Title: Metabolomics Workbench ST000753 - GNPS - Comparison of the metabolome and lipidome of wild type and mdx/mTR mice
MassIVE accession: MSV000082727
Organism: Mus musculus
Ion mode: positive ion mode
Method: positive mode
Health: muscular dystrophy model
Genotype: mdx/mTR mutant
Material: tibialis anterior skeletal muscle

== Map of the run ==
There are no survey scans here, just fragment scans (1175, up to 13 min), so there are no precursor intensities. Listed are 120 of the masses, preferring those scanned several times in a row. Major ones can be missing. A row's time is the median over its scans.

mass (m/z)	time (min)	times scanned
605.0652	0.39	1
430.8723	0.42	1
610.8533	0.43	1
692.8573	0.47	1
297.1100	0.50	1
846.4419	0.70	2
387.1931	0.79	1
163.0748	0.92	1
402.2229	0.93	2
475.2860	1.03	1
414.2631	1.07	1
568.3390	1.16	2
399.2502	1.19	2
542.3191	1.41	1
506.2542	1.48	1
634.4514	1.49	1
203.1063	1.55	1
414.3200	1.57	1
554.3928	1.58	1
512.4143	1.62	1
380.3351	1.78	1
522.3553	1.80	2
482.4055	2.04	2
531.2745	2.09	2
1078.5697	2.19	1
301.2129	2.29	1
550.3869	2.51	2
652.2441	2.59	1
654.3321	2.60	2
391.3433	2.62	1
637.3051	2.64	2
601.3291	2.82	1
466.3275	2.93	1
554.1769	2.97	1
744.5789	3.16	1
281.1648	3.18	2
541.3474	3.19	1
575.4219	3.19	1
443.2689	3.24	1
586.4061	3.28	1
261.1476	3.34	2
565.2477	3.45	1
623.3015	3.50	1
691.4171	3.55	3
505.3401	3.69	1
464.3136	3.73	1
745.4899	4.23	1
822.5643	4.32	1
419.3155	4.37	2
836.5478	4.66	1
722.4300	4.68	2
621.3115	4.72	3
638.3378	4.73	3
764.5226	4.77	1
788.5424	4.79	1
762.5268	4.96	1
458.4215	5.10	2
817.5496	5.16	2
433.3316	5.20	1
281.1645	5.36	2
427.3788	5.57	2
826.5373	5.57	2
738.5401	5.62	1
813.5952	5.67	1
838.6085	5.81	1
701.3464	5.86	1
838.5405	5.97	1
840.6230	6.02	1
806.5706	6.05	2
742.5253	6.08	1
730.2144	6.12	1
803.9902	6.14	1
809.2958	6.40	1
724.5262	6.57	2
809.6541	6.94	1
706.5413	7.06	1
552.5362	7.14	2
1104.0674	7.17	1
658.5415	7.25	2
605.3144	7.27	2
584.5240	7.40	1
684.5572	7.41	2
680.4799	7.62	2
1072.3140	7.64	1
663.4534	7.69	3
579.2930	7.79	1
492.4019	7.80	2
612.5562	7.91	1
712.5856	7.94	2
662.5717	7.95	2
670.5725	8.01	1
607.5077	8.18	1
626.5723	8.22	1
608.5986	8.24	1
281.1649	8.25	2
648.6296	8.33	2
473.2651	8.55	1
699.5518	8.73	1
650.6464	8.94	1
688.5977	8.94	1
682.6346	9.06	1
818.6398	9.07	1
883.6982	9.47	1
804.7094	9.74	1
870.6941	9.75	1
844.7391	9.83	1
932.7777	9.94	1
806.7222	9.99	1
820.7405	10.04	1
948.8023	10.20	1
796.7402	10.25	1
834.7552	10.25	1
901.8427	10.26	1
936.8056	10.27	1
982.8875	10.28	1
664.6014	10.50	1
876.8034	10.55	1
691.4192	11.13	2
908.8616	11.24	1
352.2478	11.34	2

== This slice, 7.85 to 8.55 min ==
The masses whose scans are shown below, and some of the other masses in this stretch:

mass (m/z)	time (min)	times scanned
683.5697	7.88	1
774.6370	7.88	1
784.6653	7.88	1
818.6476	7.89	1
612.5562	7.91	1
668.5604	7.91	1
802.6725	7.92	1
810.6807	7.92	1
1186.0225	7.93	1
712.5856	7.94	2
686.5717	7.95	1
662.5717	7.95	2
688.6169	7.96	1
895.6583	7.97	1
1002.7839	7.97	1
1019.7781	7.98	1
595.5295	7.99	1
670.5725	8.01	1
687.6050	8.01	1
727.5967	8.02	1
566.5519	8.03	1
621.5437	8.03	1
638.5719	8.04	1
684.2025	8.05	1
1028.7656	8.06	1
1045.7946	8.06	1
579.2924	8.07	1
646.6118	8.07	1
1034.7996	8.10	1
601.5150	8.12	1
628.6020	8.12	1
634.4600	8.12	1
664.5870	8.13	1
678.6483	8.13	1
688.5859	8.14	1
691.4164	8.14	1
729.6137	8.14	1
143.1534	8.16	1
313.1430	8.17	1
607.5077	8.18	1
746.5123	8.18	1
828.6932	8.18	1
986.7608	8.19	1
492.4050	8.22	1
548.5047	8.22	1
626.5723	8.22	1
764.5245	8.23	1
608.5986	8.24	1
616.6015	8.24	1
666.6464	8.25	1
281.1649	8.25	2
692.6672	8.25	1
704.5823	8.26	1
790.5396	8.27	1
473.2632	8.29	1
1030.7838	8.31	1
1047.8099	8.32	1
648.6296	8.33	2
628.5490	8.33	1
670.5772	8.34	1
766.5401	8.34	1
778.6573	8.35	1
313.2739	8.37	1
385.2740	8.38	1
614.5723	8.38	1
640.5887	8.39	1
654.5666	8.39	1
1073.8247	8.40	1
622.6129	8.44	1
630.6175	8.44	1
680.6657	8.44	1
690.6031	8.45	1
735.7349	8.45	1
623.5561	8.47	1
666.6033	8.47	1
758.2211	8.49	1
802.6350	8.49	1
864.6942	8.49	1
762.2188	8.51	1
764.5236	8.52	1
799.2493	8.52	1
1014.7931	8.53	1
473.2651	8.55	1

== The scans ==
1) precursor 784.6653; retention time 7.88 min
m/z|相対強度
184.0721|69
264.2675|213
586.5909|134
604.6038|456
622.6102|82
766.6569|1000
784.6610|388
Likely formula C46H89NO8 ([M+H]+, ion C46H90NO8+). Estimated probability 1.00.

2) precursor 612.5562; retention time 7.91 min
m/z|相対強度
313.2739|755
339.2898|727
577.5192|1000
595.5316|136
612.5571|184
DG 16:0_18:1, C37H70O5, [M+NH4]+; diacylglycerol by its class-specific fragments.

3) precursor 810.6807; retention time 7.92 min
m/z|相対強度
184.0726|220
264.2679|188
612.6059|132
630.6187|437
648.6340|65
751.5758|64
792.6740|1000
Losses from the precursor: H2O to 792.6740, C6H12O6 to 630.6187. Tentatively the lipid HexCer 42:2;O2 (C48H91NO8, [M+H]+). Estimated probability 0.55.

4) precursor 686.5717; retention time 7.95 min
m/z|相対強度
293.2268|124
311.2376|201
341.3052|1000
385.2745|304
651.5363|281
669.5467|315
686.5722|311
diacylglycerol; DG 18:0_22:6; C43H72O5; [M+NH4]+.

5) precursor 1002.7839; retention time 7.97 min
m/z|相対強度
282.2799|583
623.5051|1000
Ion formula probably C56H108NO13+.

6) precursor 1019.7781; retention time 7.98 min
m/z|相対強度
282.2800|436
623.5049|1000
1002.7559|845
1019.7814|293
Losses from the precursor: NH3 to 1002.7559. [M+NH4]+ of C59H104NO9P; a weak lead is CCCCCC=CCC=CCC=CCCCCCCC(=O)OCC(COP(=O)(O)OCCNC(=O)CCCCCCCCCCCCCCC)OC(=O)CCCCC=CCC=CCC=CCCCCC or something close to it. Estimated probability 0.50.

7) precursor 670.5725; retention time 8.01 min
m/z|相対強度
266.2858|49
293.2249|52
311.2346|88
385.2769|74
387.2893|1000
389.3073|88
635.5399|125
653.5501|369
Likely formula C43H72O4 ([M+NH4]+, ion C43H76NO4+). Estimated probability 0.86.

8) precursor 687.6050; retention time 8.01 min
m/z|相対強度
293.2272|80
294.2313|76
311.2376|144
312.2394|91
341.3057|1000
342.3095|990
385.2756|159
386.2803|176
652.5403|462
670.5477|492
Ion formula probably C43H79N2O4+. Another ion of the same compound would help confirm this.

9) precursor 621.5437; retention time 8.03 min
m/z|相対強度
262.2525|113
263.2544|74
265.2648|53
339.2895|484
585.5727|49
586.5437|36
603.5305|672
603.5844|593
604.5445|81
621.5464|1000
Losses from the precursor: H2O to 603.5305. Ion formula probably C39H73O5+.

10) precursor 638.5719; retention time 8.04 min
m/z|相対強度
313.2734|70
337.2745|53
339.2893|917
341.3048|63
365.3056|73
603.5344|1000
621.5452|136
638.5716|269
DG 18:1_18:1, C39H72O5, [M+NH4]+; diacylglycerol by its class-specific fragments.

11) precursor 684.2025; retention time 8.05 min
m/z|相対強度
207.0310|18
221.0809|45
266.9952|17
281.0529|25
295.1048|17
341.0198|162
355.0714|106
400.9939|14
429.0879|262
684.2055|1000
Likely siloxane background ion. Estimated probability 0.95.

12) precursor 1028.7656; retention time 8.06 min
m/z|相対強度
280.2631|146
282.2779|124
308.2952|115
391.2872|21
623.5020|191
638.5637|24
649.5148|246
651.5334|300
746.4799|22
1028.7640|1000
Ion formula probably C61H107NO9P+. Another ion of the same compound would help confirm this. Estimated probability 0.69.

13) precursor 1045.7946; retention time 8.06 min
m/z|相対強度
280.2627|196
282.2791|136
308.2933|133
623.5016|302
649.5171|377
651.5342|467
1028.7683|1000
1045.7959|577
Losses from the precursor: NH3 to 1028.7683. Likely formula C61H106NO9P ([M+NH4]+, ion C61H110N2O9P+). Estimated probability 0.72.
Structure candidates for C61H106NO9P [M+NH4]+, most likely first: CCC=CCC=CCC=CCC=CCC=CCC=CCCCCCCCCCCCCCCC(=O)OCC(COP(=O)(O)OCCNC(=O)CCCCCCCCCC=CCCCCCC)OC(=O)CCC (0.10); CCC=CCC=CCC=CCC=CCC=CCC=CCCCCCCCCCCCCC(=O)OCC(COP(=O)(O)OCCNC(=O)CCCCCCCCCC=CCCCCCC)OC(=O)CCCCC (0.04); something else (0.86)

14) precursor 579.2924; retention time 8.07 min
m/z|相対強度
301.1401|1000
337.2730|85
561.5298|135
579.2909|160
Ion formula probably C32H44NaO8+. Estimated probability 0.79.

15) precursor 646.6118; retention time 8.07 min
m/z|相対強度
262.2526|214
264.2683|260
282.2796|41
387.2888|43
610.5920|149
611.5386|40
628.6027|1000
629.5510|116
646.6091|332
Likely formula C42H79NO3 ([M+H]+, ion C42H80NO3+). Estimated probability 0.99.

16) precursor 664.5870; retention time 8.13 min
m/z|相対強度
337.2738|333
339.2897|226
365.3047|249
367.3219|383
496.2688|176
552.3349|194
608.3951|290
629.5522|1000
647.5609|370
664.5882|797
Level 3: DG 38:3 | C41H74O5 | [M+NH4]+. Only the total of carbons and double bonds is known.

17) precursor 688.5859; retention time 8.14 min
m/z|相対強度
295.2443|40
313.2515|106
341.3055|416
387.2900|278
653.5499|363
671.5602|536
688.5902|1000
The fragments point to diacylglycerol: DG 18:0_22:5, C43H74O5, [M+NH4]+.

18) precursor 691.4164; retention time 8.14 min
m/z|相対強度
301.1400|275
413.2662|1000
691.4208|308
Likely formula C40H60O8 ([M+Na]+, ion C40H60NaO8+). Estimated probability 0.75.

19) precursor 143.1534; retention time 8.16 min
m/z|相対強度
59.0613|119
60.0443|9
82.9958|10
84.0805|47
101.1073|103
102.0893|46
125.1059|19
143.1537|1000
Losses from the precursor: C3H6 to 101.1073, C3H9N to 84.0805. Likely formula C8H18N2 ([M+H]+, ion C8H19N2+). Estimated probability 0.87.
Structure candidates for C8H18N2 [M+H]+, most likely first: N,N'-di(propan-2-yl)ethene-1,2-diamine, CC(C)NC=CNC(C)C (0.06); N,N'-di(propan-2-yl)ethanimidamide, CC(=NC(C)C)NC(C)C (0.06); something else (0.88)

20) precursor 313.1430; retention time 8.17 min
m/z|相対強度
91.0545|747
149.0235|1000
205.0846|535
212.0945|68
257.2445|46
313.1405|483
[M+H]+ of C19H20O4; probably Benzyl butyl phthalate, CCCCOC(=O)c1ccccc1C(=O)OCc1ccccc1 or a near isomer. This scan alone may not settle the call. Estimated probability 0.80.

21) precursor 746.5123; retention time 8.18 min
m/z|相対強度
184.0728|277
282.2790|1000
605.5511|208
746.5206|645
Ion formula probably C43H73NO7P+.

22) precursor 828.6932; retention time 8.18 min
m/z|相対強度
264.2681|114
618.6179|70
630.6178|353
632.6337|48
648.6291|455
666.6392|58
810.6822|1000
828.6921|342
Likely formula C48H93NO9 ([M+H]+, ion C48H94NO9+). Estimated probability 1.00.

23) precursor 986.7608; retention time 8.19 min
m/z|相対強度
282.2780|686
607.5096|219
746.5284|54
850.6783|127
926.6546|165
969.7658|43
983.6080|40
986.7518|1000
Ion formula probably C59H105NO8P+. Estimated probability 0.59.
Structure candidates for C59H104NO8P [M+H]+, most likely first: CCC=CCC=CCC=CCC=CCCCCCCC(=O)OC(COC=CCCCCCCC=CCC=CCCCCC)COP(=O)(O)OCCNC(=O)CCCCCCCCCCCCCCC (0.14); CCC=CCC=CCC=CCC=CCC=CCC=CCCCCC(=O)OC(COC=CCCCCCCCCCCCC)COP(=O)(O)OCCNC(=O)CCCCCCCCCCCCCCC (0.09); CCC=CCC=CCC=CCC=CCC=CCCCC(=O)OC(COC=CCCCCCCC=CCCCCCCCC)COP(=O)(O)OCCNC(=O)CCCCCCCCCCCCCCC (0.09); CCC=CCC=CCC=CCC=CCC=CCCCC(=O)OC(COC=CCCCCCCCCCCC=CCCCC)COP(=O)(O)OCCNC(=O)CCCCCCCCCCCCCCC (0.08); CCC=CCC=CCC=CCC=CCC=CCCCC(=O)OC(COC=CCCCCCCCCC=CCCCCCC)COP(=O)(O)OCCNC(=O)CCCCCCCCCCCCCCC (0.08); something else (0.52)

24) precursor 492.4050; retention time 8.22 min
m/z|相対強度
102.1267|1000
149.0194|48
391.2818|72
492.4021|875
Ion formula probably C30H54NO4+. This scan alone may not settle the call. Estimated probability 0.71.

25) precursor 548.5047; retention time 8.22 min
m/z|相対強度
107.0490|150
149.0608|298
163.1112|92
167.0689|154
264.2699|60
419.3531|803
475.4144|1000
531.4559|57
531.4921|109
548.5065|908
[M+NH4]+ of C35H62O3; probably Irganox 1076, CCCCCCCCCCCCCCCCCCOC(=O)CCc1cc(C(C)(C)C)c(O)c(C(C)(C)C)c1 or a near isomer. Estimated probability 0.76.

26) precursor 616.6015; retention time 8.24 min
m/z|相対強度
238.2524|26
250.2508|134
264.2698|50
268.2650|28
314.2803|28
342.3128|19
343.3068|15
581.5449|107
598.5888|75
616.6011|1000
ceramide; Cer 41:2;O2; C41H79NO3; [M+H-H2O]+.

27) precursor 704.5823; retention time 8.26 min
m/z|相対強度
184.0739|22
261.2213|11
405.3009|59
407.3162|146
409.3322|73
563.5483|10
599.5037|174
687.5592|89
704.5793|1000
Likely formula C43H74O6 ([M+NH4]+, ion C43H78NO6+). Estimated probability 0.98.

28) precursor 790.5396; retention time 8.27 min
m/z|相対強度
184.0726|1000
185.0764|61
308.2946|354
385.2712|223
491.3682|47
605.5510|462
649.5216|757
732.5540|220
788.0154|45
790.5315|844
Losses from the precursor: C2H8NO4P to 649.5216. Ion formula probably C45H77NO8P+. Estimated probability 0.83.

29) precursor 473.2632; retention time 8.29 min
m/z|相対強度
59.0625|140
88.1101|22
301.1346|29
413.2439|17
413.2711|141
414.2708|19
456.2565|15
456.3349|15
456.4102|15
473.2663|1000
Losses from the precursor: C2H4O2 to 413.2439. No confident formula. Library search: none.

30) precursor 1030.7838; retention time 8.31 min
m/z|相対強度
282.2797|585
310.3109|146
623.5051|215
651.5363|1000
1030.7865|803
Likely formula C61H108NO9P ([M+H]+, ion C61H109NO9P+). Estimated probability 0.92. Class: Glycerophospholipids.
Structure candidates for C61H108NO9P [M+H]+, most likely first: CCC=CCC=CCC=CCC=CCC=CCC=CCCC(=O)OC(COC(=O)CCCCCCCCCCCCCCCCC)COP(=O)(O)OCCNC(=O)CCCCCCCCCCCCCCC (0.10); CCCCCC=CCC=CCC=CCC=CCCCCCC(=O)OCC(COP(=O)(O)OCCNC(=O)CCCCCCCCCCCCCCC)OC(=O)CCCCCCCC=CCC=CCCCCC (0.07); CCC=CCC=CCC=CCCCCCCCCCC(=O)OCC(COP(=O)(O)OCCNC(=O)CCCCCCCCCCCCCCC)OC(=O)CCCCCCC=CCC=CCC=CCCCCC (0.06); something else (0.77)

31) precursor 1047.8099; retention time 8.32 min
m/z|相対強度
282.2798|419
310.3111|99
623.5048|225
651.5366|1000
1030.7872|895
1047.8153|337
Comes out with scan 30, and together they fit one molecule, C61H108NO9P, as [M+H]+ there and [M+NH4]+ here. So this ion is probably C61H112N2O9P+.

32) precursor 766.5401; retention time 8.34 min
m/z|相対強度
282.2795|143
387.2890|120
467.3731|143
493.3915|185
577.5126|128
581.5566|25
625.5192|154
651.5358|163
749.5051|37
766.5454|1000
The ion is best explained as C43H77NO8P+.

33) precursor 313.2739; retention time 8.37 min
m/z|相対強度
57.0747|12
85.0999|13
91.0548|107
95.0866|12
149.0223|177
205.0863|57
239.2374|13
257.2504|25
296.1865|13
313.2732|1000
Ion formula probably C19H37O3+. May be an in-source fragment.

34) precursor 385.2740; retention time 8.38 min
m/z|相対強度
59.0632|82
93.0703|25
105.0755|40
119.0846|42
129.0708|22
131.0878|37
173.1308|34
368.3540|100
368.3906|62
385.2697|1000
Low-mass fragments fit 129.0708 C10H9+, 93.0703 C7H9+. No confident formula. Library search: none.

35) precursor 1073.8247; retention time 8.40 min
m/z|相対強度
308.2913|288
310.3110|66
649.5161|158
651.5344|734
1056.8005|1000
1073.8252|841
Losses from the precursor: NH3 to 1056.8005. Ion formula probably C63H114N2O9P+. Estimated probability 0.52.

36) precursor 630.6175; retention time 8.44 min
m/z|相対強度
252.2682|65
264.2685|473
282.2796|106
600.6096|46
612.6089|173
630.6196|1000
Composition C42H80NO2+; not identified further. Estimated probability 1.00.

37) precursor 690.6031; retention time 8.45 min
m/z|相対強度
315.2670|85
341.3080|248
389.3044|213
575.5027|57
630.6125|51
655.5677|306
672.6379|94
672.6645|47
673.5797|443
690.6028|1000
Composition C43H80NO5+; not identified further. Estimated probability 1.00. Class: Glycerolipids.

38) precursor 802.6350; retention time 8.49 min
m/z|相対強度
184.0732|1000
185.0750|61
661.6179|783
Composition C45H89NO8P+; not identified further. Estimated probability 0.99.

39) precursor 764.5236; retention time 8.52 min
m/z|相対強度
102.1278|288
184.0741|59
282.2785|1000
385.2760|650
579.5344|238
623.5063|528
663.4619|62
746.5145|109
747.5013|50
Composition C43H75NO8P+; not identified further. Estimated probability 0.93.

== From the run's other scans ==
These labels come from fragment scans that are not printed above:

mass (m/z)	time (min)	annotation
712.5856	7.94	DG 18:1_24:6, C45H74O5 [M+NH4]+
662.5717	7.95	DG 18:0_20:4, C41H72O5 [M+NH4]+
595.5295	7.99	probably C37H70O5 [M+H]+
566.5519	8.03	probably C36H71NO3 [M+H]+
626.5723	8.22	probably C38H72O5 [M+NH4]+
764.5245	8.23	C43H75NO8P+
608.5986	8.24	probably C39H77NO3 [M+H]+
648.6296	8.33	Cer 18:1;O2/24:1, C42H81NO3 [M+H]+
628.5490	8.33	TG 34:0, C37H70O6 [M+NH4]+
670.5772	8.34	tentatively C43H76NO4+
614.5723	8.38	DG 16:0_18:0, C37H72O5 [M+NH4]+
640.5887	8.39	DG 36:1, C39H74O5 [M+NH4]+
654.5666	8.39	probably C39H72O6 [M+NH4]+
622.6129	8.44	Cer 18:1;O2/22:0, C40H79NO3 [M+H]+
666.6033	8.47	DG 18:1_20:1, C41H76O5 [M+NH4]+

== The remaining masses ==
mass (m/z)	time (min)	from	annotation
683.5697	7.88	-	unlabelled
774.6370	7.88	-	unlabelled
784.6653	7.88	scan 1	probably C46H89NO8 [M+H]+
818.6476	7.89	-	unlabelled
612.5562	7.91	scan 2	DG 16:0_18:1, C37H70O5 [M+NH4]+
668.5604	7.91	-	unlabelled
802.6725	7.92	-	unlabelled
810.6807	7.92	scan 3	tentatively HexCer 42:2;O2, C48H91NO8 [M+H]+
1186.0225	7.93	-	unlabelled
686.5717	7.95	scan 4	DG 18:0_22:6, C43H72O5 [M+NH4]+
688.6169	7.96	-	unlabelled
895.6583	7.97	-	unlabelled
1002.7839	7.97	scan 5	tentatively C56H108NO13+
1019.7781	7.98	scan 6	tentatively CCCCCC=CCC=CCC=CCCCCCCC(=O)OCC(COP(=O)(O)OCCNC(=O)CCCCCCCCCCCCCCC)OC(=O)CCCCC=CCC=CCC=CCCCCC or an isomer, C59H104NO9P [M+NH4]+
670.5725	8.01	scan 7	probably C43H72O4 [M+NH4]+
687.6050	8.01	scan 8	tentatively C43H79N2O4+
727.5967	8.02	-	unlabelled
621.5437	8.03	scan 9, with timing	probably [M+H]+ of the molecule that gives 638.5719 (DG 18:1_18:1)
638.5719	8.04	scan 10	DG 18:1_18:1, C39H72O5 [M+NH4]+
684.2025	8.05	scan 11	probably a siloxane background ion
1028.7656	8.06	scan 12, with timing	probably [M+H]+ of the molecule that gives 1045.7946 (C61H106NO9P)
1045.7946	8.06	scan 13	probably C61H106NO9P [M+NH4]+
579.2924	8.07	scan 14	tentatively C32H44NaO8+
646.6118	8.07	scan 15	probably C42H79NO3 [M+H]+
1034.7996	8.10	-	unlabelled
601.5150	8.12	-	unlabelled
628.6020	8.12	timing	probably [M+H-H2O]+ of the molecule that gives 646.6118 (C42H79NO3)
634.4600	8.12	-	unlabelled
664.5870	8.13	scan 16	DG 38:3, C41H74O5 [M+NH4]+
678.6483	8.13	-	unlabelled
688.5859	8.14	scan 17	DG 18:0_22:5, C43H74O5 [M+NH4]+
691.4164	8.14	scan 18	probably C40H60O8 [M+Na]+
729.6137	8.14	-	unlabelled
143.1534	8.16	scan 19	probably C8H18N2 [M+H]+
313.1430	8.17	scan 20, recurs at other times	likely Benzyl butyl phthalate or an isomer, C19H20O4 [M+H]+, usually a lab contaminant (perhaps background, or a peak's tail)
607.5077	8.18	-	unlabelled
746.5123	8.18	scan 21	tentatively C43H73NO7P+
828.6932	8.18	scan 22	probably C48H93NO9 [M+H]+
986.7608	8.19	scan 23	tentatively C59H105NO8P+
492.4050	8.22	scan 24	tentatively C30H54NO4+
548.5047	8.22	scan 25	likely Irganox 1076 or an isomer, C35H62O3 [M+NH4]+, usually a lab contaminant
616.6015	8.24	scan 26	Cer 41:2;O2, C41H79NO3 [M+H-H2O]+
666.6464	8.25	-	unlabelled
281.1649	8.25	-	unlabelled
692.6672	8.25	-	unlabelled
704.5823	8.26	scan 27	probably C43H74O6 [M+NH4]+
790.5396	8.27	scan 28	tentatively C45H77NO8P+
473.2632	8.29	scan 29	unlabelled
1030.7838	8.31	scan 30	probably C61H108NO9P [M+H]+
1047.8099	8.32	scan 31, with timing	probably [M+NH4]+ of the molecule that gives 1030.7838 (C61H108NO9P)
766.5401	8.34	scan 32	C43H77NO8P+
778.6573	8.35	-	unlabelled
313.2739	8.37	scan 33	tentatively C19H37O3+
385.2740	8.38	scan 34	unlabelled
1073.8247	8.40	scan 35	tentatively C63H114N2O9P+
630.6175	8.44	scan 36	C42H80NO2+
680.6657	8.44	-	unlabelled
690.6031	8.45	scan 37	C43H80NO5+
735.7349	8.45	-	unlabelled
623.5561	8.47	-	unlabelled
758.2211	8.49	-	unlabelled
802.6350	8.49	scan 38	C45H89NO8P+
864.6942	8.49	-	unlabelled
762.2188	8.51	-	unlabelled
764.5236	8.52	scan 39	C43H75NO8P+
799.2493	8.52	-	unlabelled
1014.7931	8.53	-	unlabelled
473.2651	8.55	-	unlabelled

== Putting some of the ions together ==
- At 8.04 min, 2 masses probably come from one molecule, DG 18:1_18:1 (C39H72O5): 638.5719 [M+NH4]+ and 621.5437 [M+H]+.
- At 8.06 min, 2 masses probably come from one molecule, C61H106NO9P: 1045.7946 [M+NH4]+ and 1028.7656 [M+H]+.
- At 8.07 min, 2 masses probably come from one molecule, C42H79NO3: 646.6118 [M+H]+ and 628.6020 [M+H-H2O]+.
- At 8.31 min, 2 masses probably come from one molecule, C61H108NO9P: 1030.7838 [M+H]+ and 1047.8099 [M+NH4]+.